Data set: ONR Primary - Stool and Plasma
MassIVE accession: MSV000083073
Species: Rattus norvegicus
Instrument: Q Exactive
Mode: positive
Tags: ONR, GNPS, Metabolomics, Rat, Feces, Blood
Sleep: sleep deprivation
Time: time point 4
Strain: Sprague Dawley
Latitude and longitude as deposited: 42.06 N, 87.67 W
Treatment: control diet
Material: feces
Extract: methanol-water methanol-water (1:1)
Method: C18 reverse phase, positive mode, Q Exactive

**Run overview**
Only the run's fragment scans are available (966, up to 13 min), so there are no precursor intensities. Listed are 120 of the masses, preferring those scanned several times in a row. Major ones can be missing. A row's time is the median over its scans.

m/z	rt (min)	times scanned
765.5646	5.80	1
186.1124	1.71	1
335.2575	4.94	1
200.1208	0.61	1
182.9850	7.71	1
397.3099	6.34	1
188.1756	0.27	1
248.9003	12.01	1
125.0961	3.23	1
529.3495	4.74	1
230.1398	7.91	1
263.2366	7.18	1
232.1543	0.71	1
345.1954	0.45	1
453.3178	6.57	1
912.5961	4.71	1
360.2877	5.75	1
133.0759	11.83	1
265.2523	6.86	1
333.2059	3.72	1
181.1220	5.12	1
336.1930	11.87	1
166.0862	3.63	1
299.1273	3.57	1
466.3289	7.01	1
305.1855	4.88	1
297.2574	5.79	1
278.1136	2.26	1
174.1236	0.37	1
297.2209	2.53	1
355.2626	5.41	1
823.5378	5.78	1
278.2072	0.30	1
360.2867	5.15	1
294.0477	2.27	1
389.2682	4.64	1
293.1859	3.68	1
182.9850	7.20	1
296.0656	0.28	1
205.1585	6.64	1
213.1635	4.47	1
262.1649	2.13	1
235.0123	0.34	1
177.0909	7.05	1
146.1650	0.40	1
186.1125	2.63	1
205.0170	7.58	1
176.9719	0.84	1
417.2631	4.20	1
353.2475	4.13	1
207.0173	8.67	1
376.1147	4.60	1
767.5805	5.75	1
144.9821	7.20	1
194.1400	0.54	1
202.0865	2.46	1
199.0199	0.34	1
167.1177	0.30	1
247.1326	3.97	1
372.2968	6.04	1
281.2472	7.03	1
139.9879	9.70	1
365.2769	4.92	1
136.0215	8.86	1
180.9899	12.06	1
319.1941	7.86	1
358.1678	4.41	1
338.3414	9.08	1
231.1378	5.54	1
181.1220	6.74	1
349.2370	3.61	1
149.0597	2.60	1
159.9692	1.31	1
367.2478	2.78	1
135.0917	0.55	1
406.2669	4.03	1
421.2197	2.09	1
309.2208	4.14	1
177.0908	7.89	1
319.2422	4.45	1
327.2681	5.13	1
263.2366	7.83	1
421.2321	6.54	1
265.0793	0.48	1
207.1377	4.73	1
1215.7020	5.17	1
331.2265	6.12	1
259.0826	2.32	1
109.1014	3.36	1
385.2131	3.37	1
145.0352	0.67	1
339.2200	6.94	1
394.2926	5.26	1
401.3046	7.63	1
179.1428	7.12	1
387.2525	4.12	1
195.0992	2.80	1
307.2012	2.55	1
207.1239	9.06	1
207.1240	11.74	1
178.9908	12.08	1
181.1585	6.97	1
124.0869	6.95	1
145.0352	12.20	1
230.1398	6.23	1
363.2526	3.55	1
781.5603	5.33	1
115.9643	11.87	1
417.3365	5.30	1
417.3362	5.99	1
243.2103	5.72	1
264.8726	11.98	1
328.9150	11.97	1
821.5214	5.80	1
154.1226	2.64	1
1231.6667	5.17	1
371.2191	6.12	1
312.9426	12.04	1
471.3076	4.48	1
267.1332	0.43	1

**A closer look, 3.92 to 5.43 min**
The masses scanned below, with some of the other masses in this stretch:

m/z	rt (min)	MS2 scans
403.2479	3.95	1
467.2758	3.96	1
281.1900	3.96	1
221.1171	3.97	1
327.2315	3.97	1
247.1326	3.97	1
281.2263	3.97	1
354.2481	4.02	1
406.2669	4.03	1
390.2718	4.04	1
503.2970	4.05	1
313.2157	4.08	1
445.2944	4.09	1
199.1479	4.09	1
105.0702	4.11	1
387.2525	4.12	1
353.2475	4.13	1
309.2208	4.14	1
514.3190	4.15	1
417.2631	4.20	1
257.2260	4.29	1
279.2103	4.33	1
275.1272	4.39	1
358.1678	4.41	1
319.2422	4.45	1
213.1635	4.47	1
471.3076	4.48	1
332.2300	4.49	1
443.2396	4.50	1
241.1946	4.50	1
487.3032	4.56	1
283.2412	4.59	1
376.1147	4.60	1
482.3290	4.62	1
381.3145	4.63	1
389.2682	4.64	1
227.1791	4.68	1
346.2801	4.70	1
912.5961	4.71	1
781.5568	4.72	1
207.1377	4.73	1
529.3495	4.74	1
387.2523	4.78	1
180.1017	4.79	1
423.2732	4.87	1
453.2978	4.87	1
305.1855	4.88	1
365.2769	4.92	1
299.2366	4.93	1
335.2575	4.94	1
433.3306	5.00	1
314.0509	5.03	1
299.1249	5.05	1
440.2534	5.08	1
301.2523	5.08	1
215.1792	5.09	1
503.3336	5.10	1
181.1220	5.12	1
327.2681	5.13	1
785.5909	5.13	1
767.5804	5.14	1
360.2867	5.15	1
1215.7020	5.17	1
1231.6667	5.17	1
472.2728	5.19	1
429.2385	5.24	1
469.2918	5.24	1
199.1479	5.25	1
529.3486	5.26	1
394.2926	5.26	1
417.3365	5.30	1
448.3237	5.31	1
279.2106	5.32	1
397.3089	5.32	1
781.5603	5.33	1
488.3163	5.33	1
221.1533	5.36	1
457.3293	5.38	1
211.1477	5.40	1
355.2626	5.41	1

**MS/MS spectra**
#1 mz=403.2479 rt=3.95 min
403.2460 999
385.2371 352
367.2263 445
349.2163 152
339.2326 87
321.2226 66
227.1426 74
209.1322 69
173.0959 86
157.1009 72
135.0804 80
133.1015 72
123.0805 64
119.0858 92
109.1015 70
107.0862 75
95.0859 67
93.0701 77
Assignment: Level 3: C24H34O5 | [M+H]+ | Dehydrocholic acid or isomer | CC(CCC(=O)O)C1CCC2C3C(=O)CC4CC(=O)CCC4(C)C3CC(=O)C12C.
Annotated peaks: 93.0701: C7H9+; 95.0859: C7H11+; 107.0862: C8H11+; 119.0858: C9H11+; 133.1015: C10H13+; 157.1009: C12H13+; 209.1322: C16H17+; 321.2226: C23H29O+; 339.2326: C23H31O2+ (loss of CH2O2 + H2O); 349.2163: C24H29O2+ (loss of 3 H2O); 367.2263: C24H31O3+ (loss of 2 H2O); 385.2371: C24H33O4+ (loss of H2O); 403.2460: C24H35O5+ (precursor)

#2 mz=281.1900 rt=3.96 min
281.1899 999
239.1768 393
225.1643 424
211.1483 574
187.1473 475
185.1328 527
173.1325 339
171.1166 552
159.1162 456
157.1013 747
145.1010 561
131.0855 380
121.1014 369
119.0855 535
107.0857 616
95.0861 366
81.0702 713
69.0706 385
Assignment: Tentative composition C20H25O+.
Annotated peaks: 69.0706: C5H9+; 81.0702: C6H9+; 95.0861: C7H11+; 107.0857: C8H11+; 119.0855: C9H11+; 121.1014: C9H13+; 131.0855: C10H11+; 145.1010: C11H13+; 157.1013: C12H13+; 159.1162: C12H15+; 171.1166: C13H15+; 173.1325: C13H17+; 185.1328: C14H17+ (loss of C6H8O); 211.1483: C16H19+ (loss of C4H6O); 225.1643: C17H21+ (loss of C3H4O); 281.1899: C20H25O+ (precursor)

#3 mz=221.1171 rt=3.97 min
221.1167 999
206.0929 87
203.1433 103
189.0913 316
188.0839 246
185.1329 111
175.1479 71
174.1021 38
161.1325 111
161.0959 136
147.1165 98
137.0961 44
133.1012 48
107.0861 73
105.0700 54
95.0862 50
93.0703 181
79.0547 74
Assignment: The ion is C13H17O3+.
Annotated peaks: 79.0547: C6H7+; 93.0703: C7H9+; 95.0862: C7H11+; 105.0700: C8H9+; 107.0861: C8H11+; 133.1012: C10H13+ (loss of C3H4O3); 137.0961: C9H13O+ (loss of C4H4O2); 147.1165: C11H15+ (loss of C2H2O3); 161.0959: C11H13O+ (loss of C2H4O2); 188.0839: C12H12O2+•; 189.0913: C12H13O2+ (loss of CH4O); 221.1167: C13H17O3+ (precursor)

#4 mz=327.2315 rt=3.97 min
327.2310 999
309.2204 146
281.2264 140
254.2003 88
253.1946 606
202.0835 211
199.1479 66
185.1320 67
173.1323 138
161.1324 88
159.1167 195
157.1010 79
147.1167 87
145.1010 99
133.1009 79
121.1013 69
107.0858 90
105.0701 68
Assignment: The ion is C22H31O2+. Likely class: Steroids and steroid derivatives.
Annotated peaks: 105.0701: C8H9+; 107.0858: C8H11+; 121.1013: C9H13+; 133.1009: C10H13+; 145.1010: C11H13+; 147.1167: C11H15+; 157.1010: C12H13+; 159.1167: C12H15+; 161.1324: C12H17+; 173.1323: C13H17+; 185.1320: C14H17+; 199.1479: C15H19+; 253.1946: C19H25+ (loss of C3H6O2); 281.2264: C21H29+ (loss of CH2O2); 327.2310: C22H31O2+ (precursor)

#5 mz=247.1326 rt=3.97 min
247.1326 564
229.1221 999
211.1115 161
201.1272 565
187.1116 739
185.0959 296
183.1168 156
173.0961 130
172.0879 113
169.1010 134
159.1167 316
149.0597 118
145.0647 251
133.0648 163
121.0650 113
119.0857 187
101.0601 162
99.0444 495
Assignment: The ion is C15H19O3+.
Annotated peaks: 99.0444: C5H7O2+; 101.0601: C5H9O2+; 119.0857: C9H11+; 121.0650: C8H9O+; 133.0648: C9H9O+; 145.0647: C10H9O+; 149.0597: C9H9O2+ (loss of C6H10O); 159.1167: C12H15+ (loss of C3H4O3); 169.1010: C13H13+ (loss of C2H6O3); 172.0879: C12H12O+•; 173.0961: C12H13O+ (loss of C3H6O2); 183.1168: C14H15+ (loss of CH2O2 + H2O); 185.0959: C13H13O+ (loss of C2H6O2); 187.1116: C13H15O+ (loss of C2H4O2); 201.1272: C14H17O+ (loss of CH2O2); 211.1115: C15H15O+ (loss of 2 H2O); 229.1221: C15H17O2+ (loss of H2O); 247.1326: C15H19O3+ (precursor)

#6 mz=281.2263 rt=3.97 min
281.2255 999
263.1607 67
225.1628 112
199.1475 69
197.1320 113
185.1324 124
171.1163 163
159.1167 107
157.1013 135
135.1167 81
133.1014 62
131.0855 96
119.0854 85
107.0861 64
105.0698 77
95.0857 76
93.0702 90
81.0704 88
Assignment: The ion is C21H29+.
Annotated peaks: 81.0704: C6H9+; 93.0702: C7H9+; 95.0857: C7H11+; 105.0698: C8H9+; 107.0861: C8H11+; 119.0854: C9H11+; 131.0855: C10H11+; 133.1014: C10H13+; 135.1167: C10H15+; 157.1013: C12H13+; 159.1167: C12H15+; 171.1163: C13H15+; 185.1324: C14H17+ (loss of C7H12); 197.1320: C15H17+ (loss of C6H12); 199.1475: C15H19+ (loss of C6H10); 281.2255: C21H29+ (precursor)

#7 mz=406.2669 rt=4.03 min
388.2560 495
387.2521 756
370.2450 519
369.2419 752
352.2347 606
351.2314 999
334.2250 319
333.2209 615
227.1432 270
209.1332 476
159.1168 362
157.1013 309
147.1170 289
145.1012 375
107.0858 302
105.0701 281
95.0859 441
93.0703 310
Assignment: Ion C24H37O5+, likely [M+H]+ of C24H36O5; structure open. Likely class: Steroids and steroid derivatives. What was isolated is the M+1 isotope of that ion.

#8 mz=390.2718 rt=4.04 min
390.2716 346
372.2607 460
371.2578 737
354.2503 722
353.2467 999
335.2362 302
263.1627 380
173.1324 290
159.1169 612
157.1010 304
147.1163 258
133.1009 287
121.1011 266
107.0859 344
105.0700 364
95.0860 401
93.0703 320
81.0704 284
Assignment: The ion is C24H37O4+. Likely class: Steroids and steroid derivatives. What was isolated is the M+1 isotope of that ion.

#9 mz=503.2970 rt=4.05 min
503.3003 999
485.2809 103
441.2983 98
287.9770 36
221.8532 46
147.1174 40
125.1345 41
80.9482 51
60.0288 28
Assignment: The ion is C27H44NaO7+. This scan alone may not settle the call.

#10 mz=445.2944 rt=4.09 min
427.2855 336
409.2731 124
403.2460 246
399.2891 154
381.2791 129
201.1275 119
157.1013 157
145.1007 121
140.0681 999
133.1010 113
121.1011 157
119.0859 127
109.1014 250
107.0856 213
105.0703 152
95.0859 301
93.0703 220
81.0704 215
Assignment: The ion is C27H41O5+.
Ranked candidates for C27H40O5 [M+H]+: CC1COC2(OC3CC4C5CCC6CC(O)CCC6(C)C5CC(=O)C4(C)C3C2C)C(=O)C1 10%; CC1COC2(OC3CC4C5CC(=O)C6CC(O)CCC6(C)C5CCC4(C)C3C2C)C(=O)C1 8%; something else 82%
Annotated peaks: 81.0704: C6H9+; 93.0703: C7H9+; 95.0859: C7H11+; 105.0703: C8H9+; 107.0856: C8H11+; 109.1014: C8H13+; 119.0859: C9H11+; 121.1011: C9H13+; 133.1010: C10H13+; 145.1007: C11H13+; 157.1013: C12H13+; 201.1275: C14H17O+; 381.2791: C26H37O2+ (loss of CH2O2 + H2O); 399.2891: C26H39O3+ (loss of CH2O2); 409.2731: C27H37O3+ (loss of 2 H2O); 427.2855: C27H39O4+ (loss of H2O)

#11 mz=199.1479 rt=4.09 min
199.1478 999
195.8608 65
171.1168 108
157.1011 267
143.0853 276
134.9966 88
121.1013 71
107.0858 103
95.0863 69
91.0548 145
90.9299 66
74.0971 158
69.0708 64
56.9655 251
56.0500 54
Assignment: The ion is C15H19+. May be an in-source fragment.
Annotated peaks: 69.0708: C5H9+; 91.0548: C7H7+; 95.0863: C7H11+; 107.0858: C8H11+ (loss of C7H8); 121.1013: C9H13+ (loss of C6H6); 143.0853: C11H11+ (loss of C4H8); 157.1011: C12H13+ (loss of C3H6); 171.1168: C13H15+ (loss of C2H4); 199.1478: C15H19+ (precursor)

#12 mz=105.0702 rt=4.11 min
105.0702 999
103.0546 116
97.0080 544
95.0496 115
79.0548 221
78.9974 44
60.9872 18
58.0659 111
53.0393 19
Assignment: The ion is C8H9+.

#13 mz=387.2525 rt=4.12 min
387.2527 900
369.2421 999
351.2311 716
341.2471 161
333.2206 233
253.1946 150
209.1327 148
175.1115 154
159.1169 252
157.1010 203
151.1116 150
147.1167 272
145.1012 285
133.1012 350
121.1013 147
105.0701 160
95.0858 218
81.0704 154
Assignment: Ion C24H35O4+, likely [M+H]+ of C24H34O4; structure open. Likely class: Steroids and steroid derivatives.
Annotated peaks: 81.0704: C6H9+; 95.0858: C7H11+; 105.0701: C8H9+; 121.1013: C9H13+; 133.1012: C10H13+; 145.1012: C11H13+; 147.1167: C11H15+; 151.1116: C10H15O+; 157.1010: C12H13+; 159.1169: C12H15+; 175.1115: C12H15O+; 209.1327: C16H17+; 253.1946: C19H25+; 341.2471: C23H33O2+ (loss of CH2O2); 369.2421: C24H33O3+ (loss of H2O); 387.2527: C24H35O4+ (precursor)

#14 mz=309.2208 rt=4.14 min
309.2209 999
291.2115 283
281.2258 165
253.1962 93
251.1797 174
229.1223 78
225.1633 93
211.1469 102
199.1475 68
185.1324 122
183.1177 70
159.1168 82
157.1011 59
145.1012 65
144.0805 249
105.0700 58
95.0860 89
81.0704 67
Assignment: Tentative composition C22H29O+. This scan alone may not settle the call.
Annotated peaks: 81.0704: C6H9+; 95.0860: C7H11+; 105.0700: C8H9+; 145.1012: C11H13+; 157.1011: C12H13+; 159.1168: C12H15+; 183.1177: C14H15+; 185.1324: C14H17+; 199.1475: C15H19+; 225.1633: C17H21+ (loss of C5H8O); 251.1797: C19H23+ (loss of C3H6O); 253.1962: C19H25+ (loss of C3H4O); 281.2258: C21H29+ (loss of CO); 291.2115: C22H27+ (loss of H2O); 309.2209: C22H29O+ (precursor)

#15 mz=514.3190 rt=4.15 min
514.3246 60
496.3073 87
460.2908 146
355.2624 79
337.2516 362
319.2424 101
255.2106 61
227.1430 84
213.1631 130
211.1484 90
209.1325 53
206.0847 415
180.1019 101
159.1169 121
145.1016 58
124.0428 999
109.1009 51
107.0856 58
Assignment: Tentatively CC(CCC(=O)NCCS(C)(=O)=O)C1CCC2C3C(O)CC4CC(O)CCC4(C)C3CC(O)C12C or a related isomer (C27H47NO6S, [M+H]+). Likely class: Steroids and steroid derivatives.
Ranked candidates for C27H47NO6S [M+H]+: CC(CCC(=O)NCCS(C)(=O)=O)C1CCC2C3C(O)CC4CC(O)CCC4(C)C3CC(O)C12C 25%; CC(CCC(=O)NCCS(C)(=O)=O)C1CCC2C3C(O)C(O)C4CC(O)CCC4(C)C3CCC12C (in silico) 6%; something else 69%
Annotated peaks: 107.0856: C8H11+; 109.1009: C8H13+; 124.0428: C3H10NO2S+; 145.1016: C11H13+; 159.1169: C12H15+; 180.1019: C10H14NO2+; 206.0847: C8H16NO3S+; 209.1325: C16H17+; 211.1484: C16H19+; 213.1631: C16H21+; 227.1430: C16H19O+; 255.2106: C19H27+; 319.2424: C24H31+; 514.3246: C27H48NO6S+ (precursor)

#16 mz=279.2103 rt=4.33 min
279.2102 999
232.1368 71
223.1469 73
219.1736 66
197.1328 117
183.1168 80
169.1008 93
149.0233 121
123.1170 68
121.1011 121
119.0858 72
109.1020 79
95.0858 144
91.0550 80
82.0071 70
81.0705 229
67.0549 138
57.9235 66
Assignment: The ion is C21H27+.
Annotated peaks: 67.0549: C5H7+; 81.0705: C6H9+; 91.0550: C7H7+; 95.0858: C7H11+; 109.1020: C8H13+; 119.0858: C9H11+; 121.1011: C9H13+; 123.1170: C9H15+; 169.1008: C13H13+; 183.1168: C14H15+ (loss of C7H12); 197.1328: C15H17+ (loss of C6H10); 279.2102: C21H27+ (precursor)

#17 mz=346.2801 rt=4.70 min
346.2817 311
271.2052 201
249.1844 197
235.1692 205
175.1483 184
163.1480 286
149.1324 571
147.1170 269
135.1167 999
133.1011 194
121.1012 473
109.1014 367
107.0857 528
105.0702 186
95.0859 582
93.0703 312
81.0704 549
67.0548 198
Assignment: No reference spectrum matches. Formula: undetermined. Low-mass fragments fit 135.1167 C10H15+, 133.1011 C10H13+, 121.1012 C9H13+, 109.1014 C8H13+, 107.0857 C8H11+, 105.0702 C8H9+, 95.0859 C7H11+, 93.0703 C7H9+, 81.0704 C6H9+.

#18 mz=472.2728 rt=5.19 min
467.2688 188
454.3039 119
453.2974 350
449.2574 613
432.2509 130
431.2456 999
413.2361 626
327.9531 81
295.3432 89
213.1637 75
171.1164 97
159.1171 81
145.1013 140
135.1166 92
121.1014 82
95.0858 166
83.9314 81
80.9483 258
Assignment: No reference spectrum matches. Formula: undetermined. Low-mass fragments fit 159.1171 C12H15+, 145.1013 C11H13+, 135.1166 C10H15+, 121.1014 C9H13+, 95.0858 C7H11+.

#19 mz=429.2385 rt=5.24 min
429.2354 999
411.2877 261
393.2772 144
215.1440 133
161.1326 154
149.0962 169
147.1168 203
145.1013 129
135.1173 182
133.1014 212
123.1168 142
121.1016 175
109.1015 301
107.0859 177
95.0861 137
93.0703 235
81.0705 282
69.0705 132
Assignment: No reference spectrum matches. Formula: undetermined. Low-mass fragments fit 161.1326 C12H17+, 149.0962 C10H13O+, 147.1168 C11H15+, 145.1013 C11H13+, 135.1173 C10H15+, 133.1014 C10H13+, 123.1168 C9H15+, 121.1016 C9H13+, 109.1015 C8H13+, 107.0859 C8H11+, 95.0861 C7H11+, 93.0703 C7H9+, 81.0705 C6H9+.

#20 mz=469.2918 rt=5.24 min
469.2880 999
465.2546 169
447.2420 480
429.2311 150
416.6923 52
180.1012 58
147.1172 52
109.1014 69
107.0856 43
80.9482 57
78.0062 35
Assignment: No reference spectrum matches. Formula: undetermined. Low-mass fragments fit 147.1172 C11H15+, 109.1014 C8H13+, 107.0856 C8H11+.

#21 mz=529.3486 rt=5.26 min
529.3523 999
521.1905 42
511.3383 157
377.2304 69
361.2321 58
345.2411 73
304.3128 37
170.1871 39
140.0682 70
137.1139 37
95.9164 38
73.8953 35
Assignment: The ion is C30H50NaO6+. This scan alone may not settle the call.

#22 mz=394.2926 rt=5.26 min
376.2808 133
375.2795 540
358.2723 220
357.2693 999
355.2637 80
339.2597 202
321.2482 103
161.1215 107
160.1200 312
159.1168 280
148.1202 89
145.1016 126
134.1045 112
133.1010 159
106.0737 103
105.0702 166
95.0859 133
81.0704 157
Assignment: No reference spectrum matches. Formula: undetermined. Low-mass fragments fit 159.1168 C12H15+, 145.1016 C11H13+, 133.1010 C10H13+, 105.0702 C8H9+, 95.0859 C7H11+, 81.0704 C6H9+.

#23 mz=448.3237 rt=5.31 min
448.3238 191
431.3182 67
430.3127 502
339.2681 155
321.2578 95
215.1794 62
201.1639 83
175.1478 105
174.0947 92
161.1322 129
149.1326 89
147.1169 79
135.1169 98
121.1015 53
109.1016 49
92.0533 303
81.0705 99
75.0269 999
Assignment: Tentative composition C27H46NO2S+.
Annotated peaks: 75.0269: C3H7S+; 81.0705: C6H9+; 92.0533: C3H10NS+; 109.1016: C8H13+; 121.1015: C9H13+; 135.1169: C10H15+; 147.1169: C11H15+; 149.1326: C11H17+; 161.1322: C12H17+; 174.0947: C8H16NOS+; 175.1478: C13H19+; 201.1639: C15H21+; 215.1794: C16H23+; 321.2578: C24H33+; 339.2681: C24H35O+; 448.3238: C27H46NO2S+ (precursor)

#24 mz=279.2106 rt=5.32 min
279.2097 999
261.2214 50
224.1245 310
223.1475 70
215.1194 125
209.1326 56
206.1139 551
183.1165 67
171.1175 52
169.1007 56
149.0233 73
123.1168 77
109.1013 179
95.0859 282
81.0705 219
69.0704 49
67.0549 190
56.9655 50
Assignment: The ion is C21H27+. May be an in-source fragment.
Annotated peaks: 67.0549: C5H7+; 69.0704: C5H9+; 81.0705: C6H9+; 95.0859: C7H11+; 109.1013: C8H13+; 123.1168: C9H15+; 169.1007: C13H13+; 171.1175: C13H15+; 183.1165: C14H15+ (loss of C7H12); 209.1326: C16H17+ (loss of C5H10); 223.1475: C17H19+ (loss of C4H8); 279.2097: C21H27+ (precursor)

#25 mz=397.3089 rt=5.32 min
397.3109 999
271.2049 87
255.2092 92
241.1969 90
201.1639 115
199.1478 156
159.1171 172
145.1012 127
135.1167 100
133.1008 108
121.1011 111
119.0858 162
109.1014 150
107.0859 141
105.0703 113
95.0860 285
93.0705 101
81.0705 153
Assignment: Tentative composition C27H41O2+.
Annotated peaks: 81.0705: C6H9+; 93.0705: C7H9+; 95.0860: C7H11+; 105.0703: C8H9+; 107.0859: C8H11+; 109.1014: C8H13+; 119.0858: C9H11+; 121.1011: C9H13+; 133.1008: C10H13+; 135.1167: C10H15+; 145.1012: C11H13+; 159.1171: C12H15+; 199.1478: C15H19+; 201.1639: C15H21+; 397.3109: C27H41O2+ (precursor)

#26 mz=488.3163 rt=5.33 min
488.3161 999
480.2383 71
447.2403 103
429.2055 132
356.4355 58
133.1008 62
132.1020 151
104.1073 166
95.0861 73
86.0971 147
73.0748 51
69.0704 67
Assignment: Ion C27H47NNaO3S+, likely [M+Na]+ of C27H47NO3S; structure open. Likely class: Steroids and steroid derivatives. This ion alone may not settle the call.
Annotated peaks: 69.0704: C5H9+; 86.0971: C5H12N+; 95.0861: C7H11+; 104.1073: C5H14NO+; 132.1020: C6H14NO2+; 133.1008: C10H13+; 488.3161: C27H47NNaO3S+ (precursor)

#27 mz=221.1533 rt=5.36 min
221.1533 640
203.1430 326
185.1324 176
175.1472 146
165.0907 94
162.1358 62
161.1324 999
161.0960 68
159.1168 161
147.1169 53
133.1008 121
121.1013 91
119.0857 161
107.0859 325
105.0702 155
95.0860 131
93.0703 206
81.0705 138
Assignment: Ion C14H21O2+, likely [M+H]+ of C14H20O2; structure open.
Annotated peaks: 81.0705: C6H9+; 93.0703: C7H9+; 95.0860: C7H11+; 105.0702: C8H9+; 107.0859: C8H11+; 119.0857: C9H11+; 121.1013: C9H13+; 133.1008: C10H13+ (loss of C4H8O2); 147.1169: C11H15+ (loss of C3H6O2); 159.1168: C12H15+ (loss of C2H6O2); 161.0960: C11H13O+ (loss of C3H8O); 161.1324: C12H17+ (loss of C2H4O2); 165.0907: C10H13O2+ (loss of C4H8); 185.1324: C14H17+ (loss of 2 H2O); 203.1430: C14H19O+ (loss of H2O); 221.1533: C14H21O2+ (precursor)

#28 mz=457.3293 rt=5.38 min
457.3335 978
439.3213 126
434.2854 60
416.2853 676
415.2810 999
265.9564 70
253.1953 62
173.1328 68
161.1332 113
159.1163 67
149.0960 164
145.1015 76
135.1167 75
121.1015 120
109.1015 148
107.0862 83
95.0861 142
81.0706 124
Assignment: Tentative composition C29H45O4+. This scan alone may not settle the call.

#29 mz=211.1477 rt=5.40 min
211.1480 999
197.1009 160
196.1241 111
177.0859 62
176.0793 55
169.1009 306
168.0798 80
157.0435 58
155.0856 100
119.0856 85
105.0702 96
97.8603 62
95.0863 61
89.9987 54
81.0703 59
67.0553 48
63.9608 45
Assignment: The ion is C16H19+. This scan alone may not settle the call.
Annotated peaks: 67.0553: C5H7+; 81.0703: C6H9+; 95.0863: C7H11+; 105.0702: C8H9+; 119.0856: C9H11+ (loss of C7H8); 155.0856: C12H11+ (loss of C4H8); 169.1009: C13H13+ (loss of C3H6); 196.1241: C15H16+•; 211.1480: C16H19+ (precursor)

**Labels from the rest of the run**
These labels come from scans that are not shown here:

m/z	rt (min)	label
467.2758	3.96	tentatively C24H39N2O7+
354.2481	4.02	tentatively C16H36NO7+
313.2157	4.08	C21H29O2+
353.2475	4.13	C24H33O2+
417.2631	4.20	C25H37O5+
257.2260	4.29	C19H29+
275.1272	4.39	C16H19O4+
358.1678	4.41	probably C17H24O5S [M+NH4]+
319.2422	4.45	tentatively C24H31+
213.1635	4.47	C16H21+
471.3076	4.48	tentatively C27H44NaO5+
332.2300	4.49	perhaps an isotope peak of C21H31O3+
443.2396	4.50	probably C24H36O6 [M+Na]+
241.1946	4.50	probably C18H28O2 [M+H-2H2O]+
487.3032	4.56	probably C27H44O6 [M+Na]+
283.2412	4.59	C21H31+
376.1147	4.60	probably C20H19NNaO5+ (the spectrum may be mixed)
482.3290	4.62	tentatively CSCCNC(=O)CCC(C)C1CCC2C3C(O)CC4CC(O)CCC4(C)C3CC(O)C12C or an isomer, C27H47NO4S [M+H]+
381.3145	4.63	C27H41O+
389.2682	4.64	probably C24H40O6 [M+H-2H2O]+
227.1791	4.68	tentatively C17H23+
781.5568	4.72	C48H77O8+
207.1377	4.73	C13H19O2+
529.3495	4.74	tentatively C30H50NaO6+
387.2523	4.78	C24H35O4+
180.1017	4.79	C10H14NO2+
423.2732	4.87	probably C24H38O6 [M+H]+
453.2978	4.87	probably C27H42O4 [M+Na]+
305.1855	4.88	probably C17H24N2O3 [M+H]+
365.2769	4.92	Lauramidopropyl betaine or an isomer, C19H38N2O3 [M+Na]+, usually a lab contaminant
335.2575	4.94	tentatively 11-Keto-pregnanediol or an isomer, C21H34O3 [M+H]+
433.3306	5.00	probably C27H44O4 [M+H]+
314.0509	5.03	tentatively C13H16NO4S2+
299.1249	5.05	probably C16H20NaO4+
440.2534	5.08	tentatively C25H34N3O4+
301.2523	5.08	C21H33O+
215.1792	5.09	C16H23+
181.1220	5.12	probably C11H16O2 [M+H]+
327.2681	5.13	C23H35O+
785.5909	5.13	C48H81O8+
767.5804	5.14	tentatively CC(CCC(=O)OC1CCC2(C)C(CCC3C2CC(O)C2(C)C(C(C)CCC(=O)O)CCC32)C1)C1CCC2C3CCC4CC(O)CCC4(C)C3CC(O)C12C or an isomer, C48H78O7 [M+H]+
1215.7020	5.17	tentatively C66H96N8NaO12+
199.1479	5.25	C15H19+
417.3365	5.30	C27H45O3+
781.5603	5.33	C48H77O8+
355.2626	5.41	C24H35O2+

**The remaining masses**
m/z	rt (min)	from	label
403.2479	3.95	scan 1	tentatively Dehydrocholic acid or an isomer, C24H34O5 [M+H]+
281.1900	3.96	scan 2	tentatively C20H25O+
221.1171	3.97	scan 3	C13H17O3+
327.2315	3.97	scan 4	C22H31O2+
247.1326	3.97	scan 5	C15H19O3+
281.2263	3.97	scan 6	C21H29+
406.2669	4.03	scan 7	perhaps an isotope peak of C24H37O5+
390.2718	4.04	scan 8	perhaps an isotope peak of C24H37O4+
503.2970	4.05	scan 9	probably C27H44NaO7+
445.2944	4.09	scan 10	C27H41O5+
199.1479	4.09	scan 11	C15H19+
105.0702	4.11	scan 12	probably C8H9+
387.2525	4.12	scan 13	probably C24H34O4 [M+H]+
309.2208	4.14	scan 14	tentatively C22H29O+
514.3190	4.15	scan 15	tentatively CC(CCC(=O)NCCS(C)(=O)=O)C1CCC2C3C(O)CC4CC(O)CCC4(C)C3CC(O)C12C or an isomer, C27H47NO6S [M+H]+
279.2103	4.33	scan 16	C21H27+
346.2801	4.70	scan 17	unassigned
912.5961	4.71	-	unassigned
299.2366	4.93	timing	probably [M+H-2H2O]+ of the molecule that gives 335.2575 (tentatively 11-Keto-pregnanediol or an isomer)
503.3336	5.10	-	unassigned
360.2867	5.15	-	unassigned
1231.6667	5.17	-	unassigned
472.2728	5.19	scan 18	unassigned
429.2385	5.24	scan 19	unassigned
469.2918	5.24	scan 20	unassigned
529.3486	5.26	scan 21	probably C30H50NaO6+
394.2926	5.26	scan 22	unassigned
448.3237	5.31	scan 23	tentatively C27H46NO2S+
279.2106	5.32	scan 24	probably C21H27+
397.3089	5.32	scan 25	tentatively C27H41O2+
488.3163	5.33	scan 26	probably C27H47NO3S [M+Na]+
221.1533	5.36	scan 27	probably C14H20O2 [M+H]+
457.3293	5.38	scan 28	tentatively C29H45O4+
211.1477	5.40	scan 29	probably C16H19+

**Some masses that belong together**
- At 4.94 min, 2 masses probably come from one molecule, tentatively 11-Keto-pregnanediol or an isomer (C21H34O3): 335.2575 [M+H]+ and 299.2366 [M+H-2H2O]+.